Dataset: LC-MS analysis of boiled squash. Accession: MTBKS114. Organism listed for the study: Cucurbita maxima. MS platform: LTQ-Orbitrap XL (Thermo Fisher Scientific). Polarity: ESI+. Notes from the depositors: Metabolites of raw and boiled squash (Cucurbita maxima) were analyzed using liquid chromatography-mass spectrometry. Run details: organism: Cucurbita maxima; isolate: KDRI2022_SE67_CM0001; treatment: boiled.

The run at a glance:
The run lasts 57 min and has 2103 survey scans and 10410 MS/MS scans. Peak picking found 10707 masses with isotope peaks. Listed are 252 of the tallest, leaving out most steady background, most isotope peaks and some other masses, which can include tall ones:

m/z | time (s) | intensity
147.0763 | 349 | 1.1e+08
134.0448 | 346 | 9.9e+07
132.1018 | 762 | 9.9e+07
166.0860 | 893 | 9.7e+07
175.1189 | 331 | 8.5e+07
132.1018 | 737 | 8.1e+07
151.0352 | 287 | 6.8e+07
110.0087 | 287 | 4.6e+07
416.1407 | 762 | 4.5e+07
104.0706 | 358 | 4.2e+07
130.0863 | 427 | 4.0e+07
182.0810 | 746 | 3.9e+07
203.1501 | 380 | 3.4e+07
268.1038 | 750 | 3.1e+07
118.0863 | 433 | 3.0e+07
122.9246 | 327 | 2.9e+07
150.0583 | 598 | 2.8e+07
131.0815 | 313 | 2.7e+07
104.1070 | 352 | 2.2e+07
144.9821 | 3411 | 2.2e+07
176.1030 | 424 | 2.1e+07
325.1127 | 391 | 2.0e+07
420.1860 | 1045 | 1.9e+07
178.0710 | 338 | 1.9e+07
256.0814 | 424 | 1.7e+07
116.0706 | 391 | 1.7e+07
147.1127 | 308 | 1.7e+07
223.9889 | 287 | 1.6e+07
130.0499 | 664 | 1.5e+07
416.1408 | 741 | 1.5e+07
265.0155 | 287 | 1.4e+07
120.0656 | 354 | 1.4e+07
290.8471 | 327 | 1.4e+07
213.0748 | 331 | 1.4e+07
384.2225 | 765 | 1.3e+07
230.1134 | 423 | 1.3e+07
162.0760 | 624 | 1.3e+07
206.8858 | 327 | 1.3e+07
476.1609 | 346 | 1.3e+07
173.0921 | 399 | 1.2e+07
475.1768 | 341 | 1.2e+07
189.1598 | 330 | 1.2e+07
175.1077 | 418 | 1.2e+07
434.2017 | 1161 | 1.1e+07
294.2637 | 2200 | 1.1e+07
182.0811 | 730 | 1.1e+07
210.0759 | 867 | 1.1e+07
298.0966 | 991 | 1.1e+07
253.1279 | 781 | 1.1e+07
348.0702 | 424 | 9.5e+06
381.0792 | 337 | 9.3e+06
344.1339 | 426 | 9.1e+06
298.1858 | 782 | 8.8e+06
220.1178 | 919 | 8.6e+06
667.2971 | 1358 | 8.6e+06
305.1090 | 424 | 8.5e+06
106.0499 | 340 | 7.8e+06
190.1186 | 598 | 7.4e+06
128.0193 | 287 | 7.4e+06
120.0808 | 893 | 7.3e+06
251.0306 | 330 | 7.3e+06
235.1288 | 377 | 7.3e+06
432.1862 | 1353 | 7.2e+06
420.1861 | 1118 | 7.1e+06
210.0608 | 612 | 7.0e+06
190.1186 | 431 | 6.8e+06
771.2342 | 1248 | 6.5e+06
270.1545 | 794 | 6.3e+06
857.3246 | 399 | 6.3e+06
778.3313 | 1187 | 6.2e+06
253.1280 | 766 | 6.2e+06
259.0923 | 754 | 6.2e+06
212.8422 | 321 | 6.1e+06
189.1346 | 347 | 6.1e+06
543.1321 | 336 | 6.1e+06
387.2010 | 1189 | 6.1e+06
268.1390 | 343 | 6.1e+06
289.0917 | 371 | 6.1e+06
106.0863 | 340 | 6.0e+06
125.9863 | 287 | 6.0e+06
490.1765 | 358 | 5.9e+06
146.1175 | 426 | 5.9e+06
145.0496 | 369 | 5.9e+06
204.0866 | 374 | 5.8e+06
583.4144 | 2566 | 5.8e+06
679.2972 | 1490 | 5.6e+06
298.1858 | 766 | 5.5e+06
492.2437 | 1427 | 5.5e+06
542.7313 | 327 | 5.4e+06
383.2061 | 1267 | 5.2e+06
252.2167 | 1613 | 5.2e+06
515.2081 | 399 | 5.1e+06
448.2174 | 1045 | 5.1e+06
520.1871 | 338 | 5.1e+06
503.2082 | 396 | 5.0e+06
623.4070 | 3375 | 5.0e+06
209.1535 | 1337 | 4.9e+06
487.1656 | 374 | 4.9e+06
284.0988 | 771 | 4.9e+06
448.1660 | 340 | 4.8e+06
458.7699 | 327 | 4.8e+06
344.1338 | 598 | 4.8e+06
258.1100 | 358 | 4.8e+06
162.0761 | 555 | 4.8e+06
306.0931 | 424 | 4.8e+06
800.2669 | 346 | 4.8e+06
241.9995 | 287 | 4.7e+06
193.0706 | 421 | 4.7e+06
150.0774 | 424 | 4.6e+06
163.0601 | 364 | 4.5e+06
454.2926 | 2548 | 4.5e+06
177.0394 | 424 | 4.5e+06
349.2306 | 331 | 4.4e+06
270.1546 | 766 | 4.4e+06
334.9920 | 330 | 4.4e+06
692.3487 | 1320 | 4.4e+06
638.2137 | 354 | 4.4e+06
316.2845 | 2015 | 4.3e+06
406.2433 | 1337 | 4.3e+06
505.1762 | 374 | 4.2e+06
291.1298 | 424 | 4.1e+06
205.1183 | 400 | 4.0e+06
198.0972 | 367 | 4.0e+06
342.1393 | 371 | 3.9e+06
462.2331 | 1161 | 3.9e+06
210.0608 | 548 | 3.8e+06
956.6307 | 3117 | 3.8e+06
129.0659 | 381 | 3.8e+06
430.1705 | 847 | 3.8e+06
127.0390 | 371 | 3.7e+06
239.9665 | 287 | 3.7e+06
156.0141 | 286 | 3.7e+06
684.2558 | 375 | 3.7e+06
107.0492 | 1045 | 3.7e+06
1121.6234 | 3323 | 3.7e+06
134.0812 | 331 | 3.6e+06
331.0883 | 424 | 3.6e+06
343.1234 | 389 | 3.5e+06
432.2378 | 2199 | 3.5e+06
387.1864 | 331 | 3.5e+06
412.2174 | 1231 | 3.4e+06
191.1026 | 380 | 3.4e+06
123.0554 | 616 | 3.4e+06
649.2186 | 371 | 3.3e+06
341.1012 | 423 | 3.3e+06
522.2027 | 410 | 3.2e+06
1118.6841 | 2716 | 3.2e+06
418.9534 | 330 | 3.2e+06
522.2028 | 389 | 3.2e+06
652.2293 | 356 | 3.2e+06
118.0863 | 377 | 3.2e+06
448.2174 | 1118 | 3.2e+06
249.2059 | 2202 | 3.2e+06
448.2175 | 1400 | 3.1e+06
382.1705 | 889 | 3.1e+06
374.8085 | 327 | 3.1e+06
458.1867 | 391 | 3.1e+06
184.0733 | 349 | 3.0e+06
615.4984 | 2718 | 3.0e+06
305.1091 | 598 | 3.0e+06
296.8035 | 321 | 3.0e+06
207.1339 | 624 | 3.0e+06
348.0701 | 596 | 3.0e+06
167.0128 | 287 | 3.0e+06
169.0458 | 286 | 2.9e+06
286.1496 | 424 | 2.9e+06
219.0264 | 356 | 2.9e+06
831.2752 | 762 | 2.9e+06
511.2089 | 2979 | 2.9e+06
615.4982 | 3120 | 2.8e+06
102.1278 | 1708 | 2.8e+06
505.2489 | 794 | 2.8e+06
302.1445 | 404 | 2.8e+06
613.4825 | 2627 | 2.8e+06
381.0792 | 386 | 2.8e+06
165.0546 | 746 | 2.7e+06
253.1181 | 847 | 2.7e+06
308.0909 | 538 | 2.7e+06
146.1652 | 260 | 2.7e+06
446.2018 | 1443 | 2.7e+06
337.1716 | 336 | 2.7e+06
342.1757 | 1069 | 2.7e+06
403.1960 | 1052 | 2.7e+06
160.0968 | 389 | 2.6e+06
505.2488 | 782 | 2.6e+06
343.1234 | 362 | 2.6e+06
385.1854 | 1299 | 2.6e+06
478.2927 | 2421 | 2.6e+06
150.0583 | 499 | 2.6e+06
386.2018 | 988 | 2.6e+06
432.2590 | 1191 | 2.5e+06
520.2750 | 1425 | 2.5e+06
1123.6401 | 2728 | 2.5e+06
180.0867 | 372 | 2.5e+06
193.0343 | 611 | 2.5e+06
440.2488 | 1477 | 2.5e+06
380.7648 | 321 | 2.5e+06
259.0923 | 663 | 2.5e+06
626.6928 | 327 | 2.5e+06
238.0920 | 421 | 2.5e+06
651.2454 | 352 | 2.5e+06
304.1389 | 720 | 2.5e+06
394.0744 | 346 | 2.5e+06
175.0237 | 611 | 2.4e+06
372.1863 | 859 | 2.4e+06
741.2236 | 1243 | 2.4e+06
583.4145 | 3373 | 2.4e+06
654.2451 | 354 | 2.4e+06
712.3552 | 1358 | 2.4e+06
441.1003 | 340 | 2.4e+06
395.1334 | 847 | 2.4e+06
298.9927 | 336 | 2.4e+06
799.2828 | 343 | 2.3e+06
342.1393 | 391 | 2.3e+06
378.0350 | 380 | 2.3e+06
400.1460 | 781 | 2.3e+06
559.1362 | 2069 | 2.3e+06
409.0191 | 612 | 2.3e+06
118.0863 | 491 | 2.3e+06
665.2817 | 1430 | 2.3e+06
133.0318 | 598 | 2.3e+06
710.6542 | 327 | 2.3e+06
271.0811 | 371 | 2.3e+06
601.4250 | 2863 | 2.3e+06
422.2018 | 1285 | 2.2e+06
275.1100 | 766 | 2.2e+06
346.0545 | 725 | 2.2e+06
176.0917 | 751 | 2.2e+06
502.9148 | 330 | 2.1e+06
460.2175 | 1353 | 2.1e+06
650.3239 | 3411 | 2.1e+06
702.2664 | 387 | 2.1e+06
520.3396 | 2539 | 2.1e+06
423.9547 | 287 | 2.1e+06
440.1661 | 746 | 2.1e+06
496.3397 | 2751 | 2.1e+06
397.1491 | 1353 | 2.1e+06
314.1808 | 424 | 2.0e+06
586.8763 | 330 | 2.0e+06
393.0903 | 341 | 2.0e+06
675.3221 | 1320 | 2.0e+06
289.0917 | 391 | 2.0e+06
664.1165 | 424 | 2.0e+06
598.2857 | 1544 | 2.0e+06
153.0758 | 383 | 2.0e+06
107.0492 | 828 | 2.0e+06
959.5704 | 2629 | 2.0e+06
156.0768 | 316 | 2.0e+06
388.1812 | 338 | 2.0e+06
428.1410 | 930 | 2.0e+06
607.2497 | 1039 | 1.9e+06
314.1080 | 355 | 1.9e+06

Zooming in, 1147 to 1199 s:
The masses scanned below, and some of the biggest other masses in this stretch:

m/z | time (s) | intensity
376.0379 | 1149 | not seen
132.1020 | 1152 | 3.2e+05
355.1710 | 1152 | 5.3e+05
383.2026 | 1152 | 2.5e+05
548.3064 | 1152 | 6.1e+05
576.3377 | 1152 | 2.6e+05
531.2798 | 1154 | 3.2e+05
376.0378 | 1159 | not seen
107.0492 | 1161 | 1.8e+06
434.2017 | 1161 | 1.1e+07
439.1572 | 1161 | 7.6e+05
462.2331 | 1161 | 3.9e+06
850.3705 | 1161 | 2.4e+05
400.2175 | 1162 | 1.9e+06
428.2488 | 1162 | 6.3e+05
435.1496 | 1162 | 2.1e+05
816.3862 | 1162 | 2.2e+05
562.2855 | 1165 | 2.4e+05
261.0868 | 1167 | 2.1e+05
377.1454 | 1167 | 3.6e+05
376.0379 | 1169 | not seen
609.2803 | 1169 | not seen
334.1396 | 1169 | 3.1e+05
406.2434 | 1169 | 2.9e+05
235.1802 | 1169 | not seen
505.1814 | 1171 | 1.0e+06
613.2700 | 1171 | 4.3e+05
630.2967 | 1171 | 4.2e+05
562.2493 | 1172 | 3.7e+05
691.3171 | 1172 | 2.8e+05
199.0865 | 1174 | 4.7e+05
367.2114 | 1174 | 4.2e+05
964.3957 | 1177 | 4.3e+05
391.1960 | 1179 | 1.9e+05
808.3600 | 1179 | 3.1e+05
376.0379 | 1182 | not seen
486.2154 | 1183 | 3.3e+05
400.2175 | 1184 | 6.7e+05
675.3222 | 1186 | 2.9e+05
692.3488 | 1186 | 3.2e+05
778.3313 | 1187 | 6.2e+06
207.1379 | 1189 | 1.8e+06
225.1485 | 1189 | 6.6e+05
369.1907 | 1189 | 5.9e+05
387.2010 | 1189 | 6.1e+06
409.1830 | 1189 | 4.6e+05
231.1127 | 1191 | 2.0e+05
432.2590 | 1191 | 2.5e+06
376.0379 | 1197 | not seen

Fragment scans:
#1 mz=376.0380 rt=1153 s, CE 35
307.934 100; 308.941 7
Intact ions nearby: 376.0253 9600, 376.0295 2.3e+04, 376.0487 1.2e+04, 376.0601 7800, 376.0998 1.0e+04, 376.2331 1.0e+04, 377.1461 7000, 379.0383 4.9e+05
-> Likely inorganic or metal-containing ion. This scan alone may not settle the call. Confidence 0.78.

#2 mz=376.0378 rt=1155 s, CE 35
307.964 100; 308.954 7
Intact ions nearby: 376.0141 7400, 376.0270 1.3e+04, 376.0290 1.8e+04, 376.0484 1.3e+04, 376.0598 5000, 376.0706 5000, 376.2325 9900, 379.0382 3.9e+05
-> Likely inorganic or metal-containing ion. This scan alone may not settle the call. Confidence 0.78.

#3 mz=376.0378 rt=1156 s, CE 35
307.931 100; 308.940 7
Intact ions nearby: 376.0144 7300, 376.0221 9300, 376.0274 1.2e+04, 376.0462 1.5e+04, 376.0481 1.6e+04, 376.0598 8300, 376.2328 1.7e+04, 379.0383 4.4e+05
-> Likely inorganic or metal-containing ion. This scan alone may not settle the call. Confidence 0.78.

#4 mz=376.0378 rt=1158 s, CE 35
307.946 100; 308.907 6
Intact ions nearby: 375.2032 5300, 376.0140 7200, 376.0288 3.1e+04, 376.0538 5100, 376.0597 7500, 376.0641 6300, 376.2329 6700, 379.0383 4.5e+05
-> Best ion formula, uncertain: C15H17Cl3N3O2+. This scan alone may not settle the call. Much of the strong signal is not assigned to this ion.

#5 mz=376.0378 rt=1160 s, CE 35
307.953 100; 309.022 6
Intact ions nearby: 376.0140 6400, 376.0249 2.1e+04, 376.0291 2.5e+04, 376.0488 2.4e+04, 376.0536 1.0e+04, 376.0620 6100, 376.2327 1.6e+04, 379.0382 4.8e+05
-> Best ion formula, uncertain: C15H17Cl3N3O2+. This scan alone may not settle the call. Much of the strong signal is not assigned to this ion.

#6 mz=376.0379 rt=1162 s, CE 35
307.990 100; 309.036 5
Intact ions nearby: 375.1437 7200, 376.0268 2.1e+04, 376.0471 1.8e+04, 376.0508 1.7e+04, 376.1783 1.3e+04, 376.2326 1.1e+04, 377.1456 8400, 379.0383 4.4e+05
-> Likely Prochloraz, CCCN(CCOc1c(Cl)cc(Cl)cc1Cl)C(=O)n1ccnc1 (C15H16Cl3N3O2, [M+H]+). This scan alone may not settle the call. Confidence 0.76.
Chance of each structure for C15H16Cl3N3O2 [M+H]+: Prochloraz, CCCN(CCOc1c(Cl)cc(Cl)cc1Cl)C(=O)n1ccnc1 76% | none of these 24%

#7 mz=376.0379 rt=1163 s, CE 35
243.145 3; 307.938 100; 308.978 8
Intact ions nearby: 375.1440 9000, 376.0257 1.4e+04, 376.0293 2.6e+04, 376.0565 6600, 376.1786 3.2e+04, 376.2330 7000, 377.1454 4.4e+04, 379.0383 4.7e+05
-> Composition C15H17Cl3N3O2+; not identified further. This scan alone may not settle the call. Much of the strong signal is not assigned to this ion.

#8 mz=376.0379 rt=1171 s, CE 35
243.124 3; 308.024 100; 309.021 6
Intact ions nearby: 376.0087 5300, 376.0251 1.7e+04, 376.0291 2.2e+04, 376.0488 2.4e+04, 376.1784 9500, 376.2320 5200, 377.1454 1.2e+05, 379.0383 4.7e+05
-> Likely Prochloraz, CCCN(CCOc1c(Cl)cc(Cl)cc1Cl)C(=O)n1ccnc1 (C15H16Cl3N3O2, [M+H]+). This scan alone may not settle the call. Confidence 0.76.
Fragment ions: m/z 309.021 C13H16Cl3O2+
Chance of each structure for C15H16Cl3N3O2 [M+H]+: Prochloraz, CCCN(CCOc1c(Cl)cc(Cl)cc1Cl)C(=O)n1ccnc1 76% | none of these 24%

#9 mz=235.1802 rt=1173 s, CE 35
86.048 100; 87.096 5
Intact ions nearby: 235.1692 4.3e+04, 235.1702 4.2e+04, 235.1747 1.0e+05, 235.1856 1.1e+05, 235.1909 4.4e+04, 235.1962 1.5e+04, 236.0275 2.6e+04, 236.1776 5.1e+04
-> Best ion formula, uncertain: C14H23N2O+. Confidence 0.38.

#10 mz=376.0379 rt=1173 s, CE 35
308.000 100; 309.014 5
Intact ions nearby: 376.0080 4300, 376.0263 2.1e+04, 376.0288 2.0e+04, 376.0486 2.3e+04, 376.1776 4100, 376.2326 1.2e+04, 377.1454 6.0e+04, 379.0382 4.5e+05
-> Likely Prochloraz, CCCN(CCOc1c(Cl)cc(Cl)cc1Cl)C(=O)n1ccnc1 (C15H16Cl3N3O2, [M+H]+). Confidence 0.82.
Fragment ions: m/z 308.000 C12H13Cl3NO2+
Chance of each structure for C15H16Cl3N3O2 [M+H]+: Prochloraz, CCCN(CCOc1c(Cl)cc(Cl)cc1Cl)C(=O)n1ccnc1 82% | none of these 18%

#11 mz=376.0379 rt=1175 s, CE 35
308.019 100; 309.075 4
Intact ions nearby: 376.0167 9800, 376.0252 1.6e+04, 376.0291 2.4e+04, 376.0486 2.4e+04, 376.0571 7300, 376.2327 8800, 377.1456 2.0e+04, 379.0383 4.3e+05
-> Best ion formula, uncertain: C15H17Cl3N3O2+. This scan alone may not settle the call. Much of the strong signal is not assigned to this ion.

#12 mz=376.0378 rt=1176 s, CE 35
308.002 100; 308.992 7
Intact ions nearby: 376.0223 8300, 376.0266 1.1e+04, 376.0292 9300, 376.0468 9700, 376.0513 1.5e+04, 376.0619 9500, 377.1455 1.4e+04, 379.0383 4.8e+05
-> Likely Prochloraz, CCCN(CCOc1c(Cl)cc(Cl)cc1Cl)C(=O)n1ccnc1 (C15H16Cl3N3O2, [M+H]+). Confidence 0.74. Likely class: Phenol ethers. This scan alone may not settle the call.
Fragment ions: m/z 308.002 C12H13Cl3NO2+
Chance of each structure for C15H16Cl3N3O2 [M+H]+: Prochloraz, CCCN(CCOc1c(Cl)cc(Cl)cc1Cl)C(=O)n1ccnc1 74% | none of these 26%

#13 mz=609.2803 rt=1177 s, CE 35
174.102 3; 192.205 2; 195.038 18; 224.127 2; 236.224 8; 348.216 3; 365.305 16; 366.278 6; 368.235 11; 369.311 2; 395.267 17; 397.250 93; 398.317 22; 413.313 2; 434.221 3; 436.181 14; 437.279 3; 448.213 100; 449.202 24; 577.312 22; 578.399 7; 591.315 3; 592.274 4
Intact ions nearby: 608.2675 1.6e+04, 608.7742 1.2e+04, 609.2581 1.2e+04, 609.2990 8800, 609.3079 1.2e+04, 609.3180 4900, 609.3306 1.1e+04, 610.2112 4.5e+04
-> [M+H]+ of C33H40N2O9; best candidate, uncertain: Reserpine, COC(=O)C1C2CC3c4[nH]c5cc(OC)ccc5c4CCN3CC2CC(OC(=O)c2cc(OC)c(OC)c(OC)c2)C1OC. This scan alone may not settle the call. Confidence 0.55.
Fragment ions: m/z 366.278 C25H36NO+ | m/z 368.235 C27H30N+ | m/z 395.267 C25H35N2O2+ | m/z 448.213 C27H30NO5+
Chance of each structure for C33H40N2O9 [M+H]+: Reserpine, COC(=O)C1C2CC3c4[nH]c5cc(OC)ccc5c4CCN3CC2CC(OC(=O)c2cc(OC)c(OC)c(OC)c2)C1OC 55% | Methoserpidine, COC(=O)C1C2CC3c4[nH]c5ccc(OC)cc5c4CCN3CC2CC(OC(=O)c2cc(OC)c(OC)c(OC)c2)C1OC 18% | none of these 27%

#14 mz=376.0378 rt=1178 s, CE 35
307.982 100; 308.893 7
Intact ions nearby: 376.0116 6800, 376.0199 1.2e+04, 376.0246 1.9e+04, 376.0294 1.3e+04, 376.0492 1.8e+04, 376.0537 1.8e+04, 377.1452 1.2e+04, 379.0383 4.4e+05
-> Best ion formula, uncertain: C15H17Cl3N3O2+. This scan alone may not settle the call.

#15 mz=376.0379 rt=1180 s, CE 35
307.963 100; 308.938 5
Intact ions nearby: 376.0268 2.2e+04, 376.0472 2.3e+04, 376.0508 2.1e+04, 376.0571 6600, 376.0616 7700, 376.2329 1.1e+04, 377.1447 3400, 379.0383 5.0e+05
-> Best ion formula, uncertain: C15H17Cl3N3O2+. This scan alone may not settle the call. Much of the strong signal is not assigned to this ion.

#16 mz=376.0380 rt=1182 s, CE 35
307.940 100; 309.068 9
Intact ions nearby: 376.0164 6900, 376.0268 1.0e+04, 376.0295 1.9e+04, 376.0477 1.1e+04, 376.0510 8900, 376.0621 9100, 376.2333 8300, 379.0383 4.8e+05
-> Best ion formula, uncertain: C15H17Cl3N3O2+. This scan alone may not settle the call. Much of the strong signal is not assigned to this ion.

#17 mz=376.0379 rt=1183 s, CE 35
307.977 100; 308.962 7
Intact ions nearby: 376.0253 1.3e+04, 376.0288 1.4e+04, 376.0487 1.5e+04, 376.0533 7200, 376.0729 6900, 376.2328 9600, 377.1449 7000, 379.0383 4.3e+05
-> Likely Prochloraz, CCCN(CCOc1c(Cl)cc(Cl)cc1Cl)C(=O)n1ccnc1 (C15H16Cl3N3O2, [M+H]+). This scan alone may not settle the call. Confidence 0.76.
Fragment ions: m/z 307.977 C10H9Cl3N3O2+
Chance of each structure for C15H16Cl3N3O2 [M+H]+: Prochloraz, CCCN(CCOc1c(Cl)cc(Cl)cc1Cl)C(=O)n1ccnc1 76% | none of these 24%

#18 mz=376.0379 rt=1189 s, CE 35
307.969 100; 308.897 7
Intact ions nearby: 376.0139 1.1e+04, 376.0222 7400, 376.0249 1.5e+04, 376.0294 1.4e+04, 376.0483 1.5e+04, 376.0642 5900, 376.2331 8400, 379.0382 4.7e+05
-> [M+H]+ of C15H16Cl3N3O2; best candidate, uncertain: Prochloraz, CCCN(CCOc1c(Cl)cc(Cl)cc1Cl)C(=O)n1ccnc1. This scan alone may not settle the call. Confidence 0.66.
Chance of each structure for C15H16Cl3N3O2 [M+H]+: Prochloraz, CCCN(CCOc1c(Cl)cc(Cl)cc1Cl)C(=O)n1ccnc1 66% | none of these 34%

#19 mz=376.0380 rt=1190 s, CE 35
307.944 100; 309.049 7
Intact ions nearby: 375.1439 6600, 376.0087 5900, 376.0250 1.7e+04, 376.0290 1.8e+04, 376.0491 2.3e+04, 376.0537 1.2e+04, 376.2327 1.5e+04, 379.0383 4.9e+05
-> Best ion formula, uncertain: C15H17Cl3N3O2+. This scan alone may not settle the call. Much of the strong signal is not assigned to this ion.

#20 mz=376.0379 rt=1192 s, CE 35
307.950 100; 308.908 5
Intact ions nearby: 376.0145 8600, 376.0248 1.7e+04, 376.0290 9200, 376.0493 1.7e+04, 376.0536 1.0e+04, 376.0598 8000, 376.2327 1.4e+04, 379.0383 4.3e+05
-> Best ion formula, uncertain: C15H17Cl3N3O2+. This scan alone may not settle the call. Much of the strong signal is not assigned to this ion.

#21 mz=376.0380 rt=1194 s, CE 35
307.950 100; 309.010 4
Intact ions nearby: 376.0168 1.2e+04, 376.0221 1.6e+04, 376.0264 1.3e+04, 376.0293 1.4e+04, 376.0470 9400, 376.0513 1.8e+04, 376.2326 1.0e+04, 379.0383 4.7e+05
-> Best ion formula, uncertain: C15H17Cl3N3O2+. This scan alone may not settle the call. Much of the strong signal is not assigned to this ion.

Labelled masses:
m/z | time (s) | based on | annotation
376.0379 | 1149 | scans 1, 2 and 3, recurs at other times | probably an inorganic or metal-containing ion (not in the survey scan, so doubtful) (perhaps background, or a peak's tail)
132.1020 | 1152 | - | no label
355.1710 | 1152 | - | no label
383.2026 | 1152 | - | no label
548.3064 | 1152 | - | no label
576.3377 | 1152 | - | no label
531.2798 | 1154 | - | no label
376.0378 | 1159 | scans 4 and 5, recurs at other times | tentatively C15H17Cl3N3O2+ (the spectrum may be mixed) (not in the survey scan, so doubtful) (perhaps background, or a peak's tail)
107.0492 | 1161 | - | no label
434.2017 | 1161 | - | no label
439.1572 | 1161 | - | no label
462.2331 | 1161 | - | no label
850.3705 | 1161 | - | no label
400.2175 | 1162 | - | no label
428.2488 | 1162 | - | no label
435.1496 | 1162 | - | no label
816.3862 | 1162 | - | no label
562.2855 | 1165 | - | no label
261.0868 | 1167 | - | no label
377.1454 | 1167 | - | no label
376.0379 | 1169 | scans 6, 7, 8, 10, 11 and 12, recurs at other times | likely Prochloraz, C15H16Cl3N3O2 [M+H]+ (not in the survey scan, so doubtful) (perhaps background, or a peak's tail)
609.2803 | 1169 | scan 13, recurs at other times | tentatively Reserpine, C33H40N2O9 [M+H]+, often an added standard (not in the survey scan, so doubtful) (perhaps background, or a peak's tail)
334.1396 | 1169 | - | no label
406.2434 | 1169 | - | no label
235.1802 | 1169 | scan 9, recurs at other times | tentatively C14H23N2O+ (not in the survey scan, so doubtful) (perhaps background, or a peak's tail)
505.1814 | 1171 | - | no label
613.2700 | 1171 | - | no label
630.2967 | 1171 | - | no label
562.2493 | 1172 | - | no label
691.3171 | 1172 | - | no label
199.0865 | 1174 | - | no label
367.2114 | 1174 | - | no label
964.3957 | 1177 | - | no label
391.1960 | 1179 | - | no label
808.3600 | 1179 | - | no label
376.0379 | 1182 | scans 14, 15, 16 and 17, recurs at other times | likely Prochloraz, C15H16Cl3N3O2 [M+H]+ (not in the survey scan, so doubtful) (perhaps background, or a peak's tail)
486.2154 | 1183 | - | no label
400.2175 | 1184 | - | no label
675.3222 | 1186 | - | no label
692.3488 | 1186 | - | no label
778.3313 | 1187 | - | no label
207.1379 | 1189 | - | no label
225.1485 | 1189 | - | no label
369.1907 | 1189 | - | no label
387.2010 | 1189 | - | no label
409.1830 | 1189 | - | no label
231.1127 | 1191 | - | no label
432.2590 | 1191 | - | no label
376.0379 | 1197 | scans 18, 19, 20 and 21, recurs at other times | tentatively Prochloraz, C15H16Cl3N3O2 [M+H]+ (not in the survey scan, so doubtful) (perhaps background, or a peak's tail)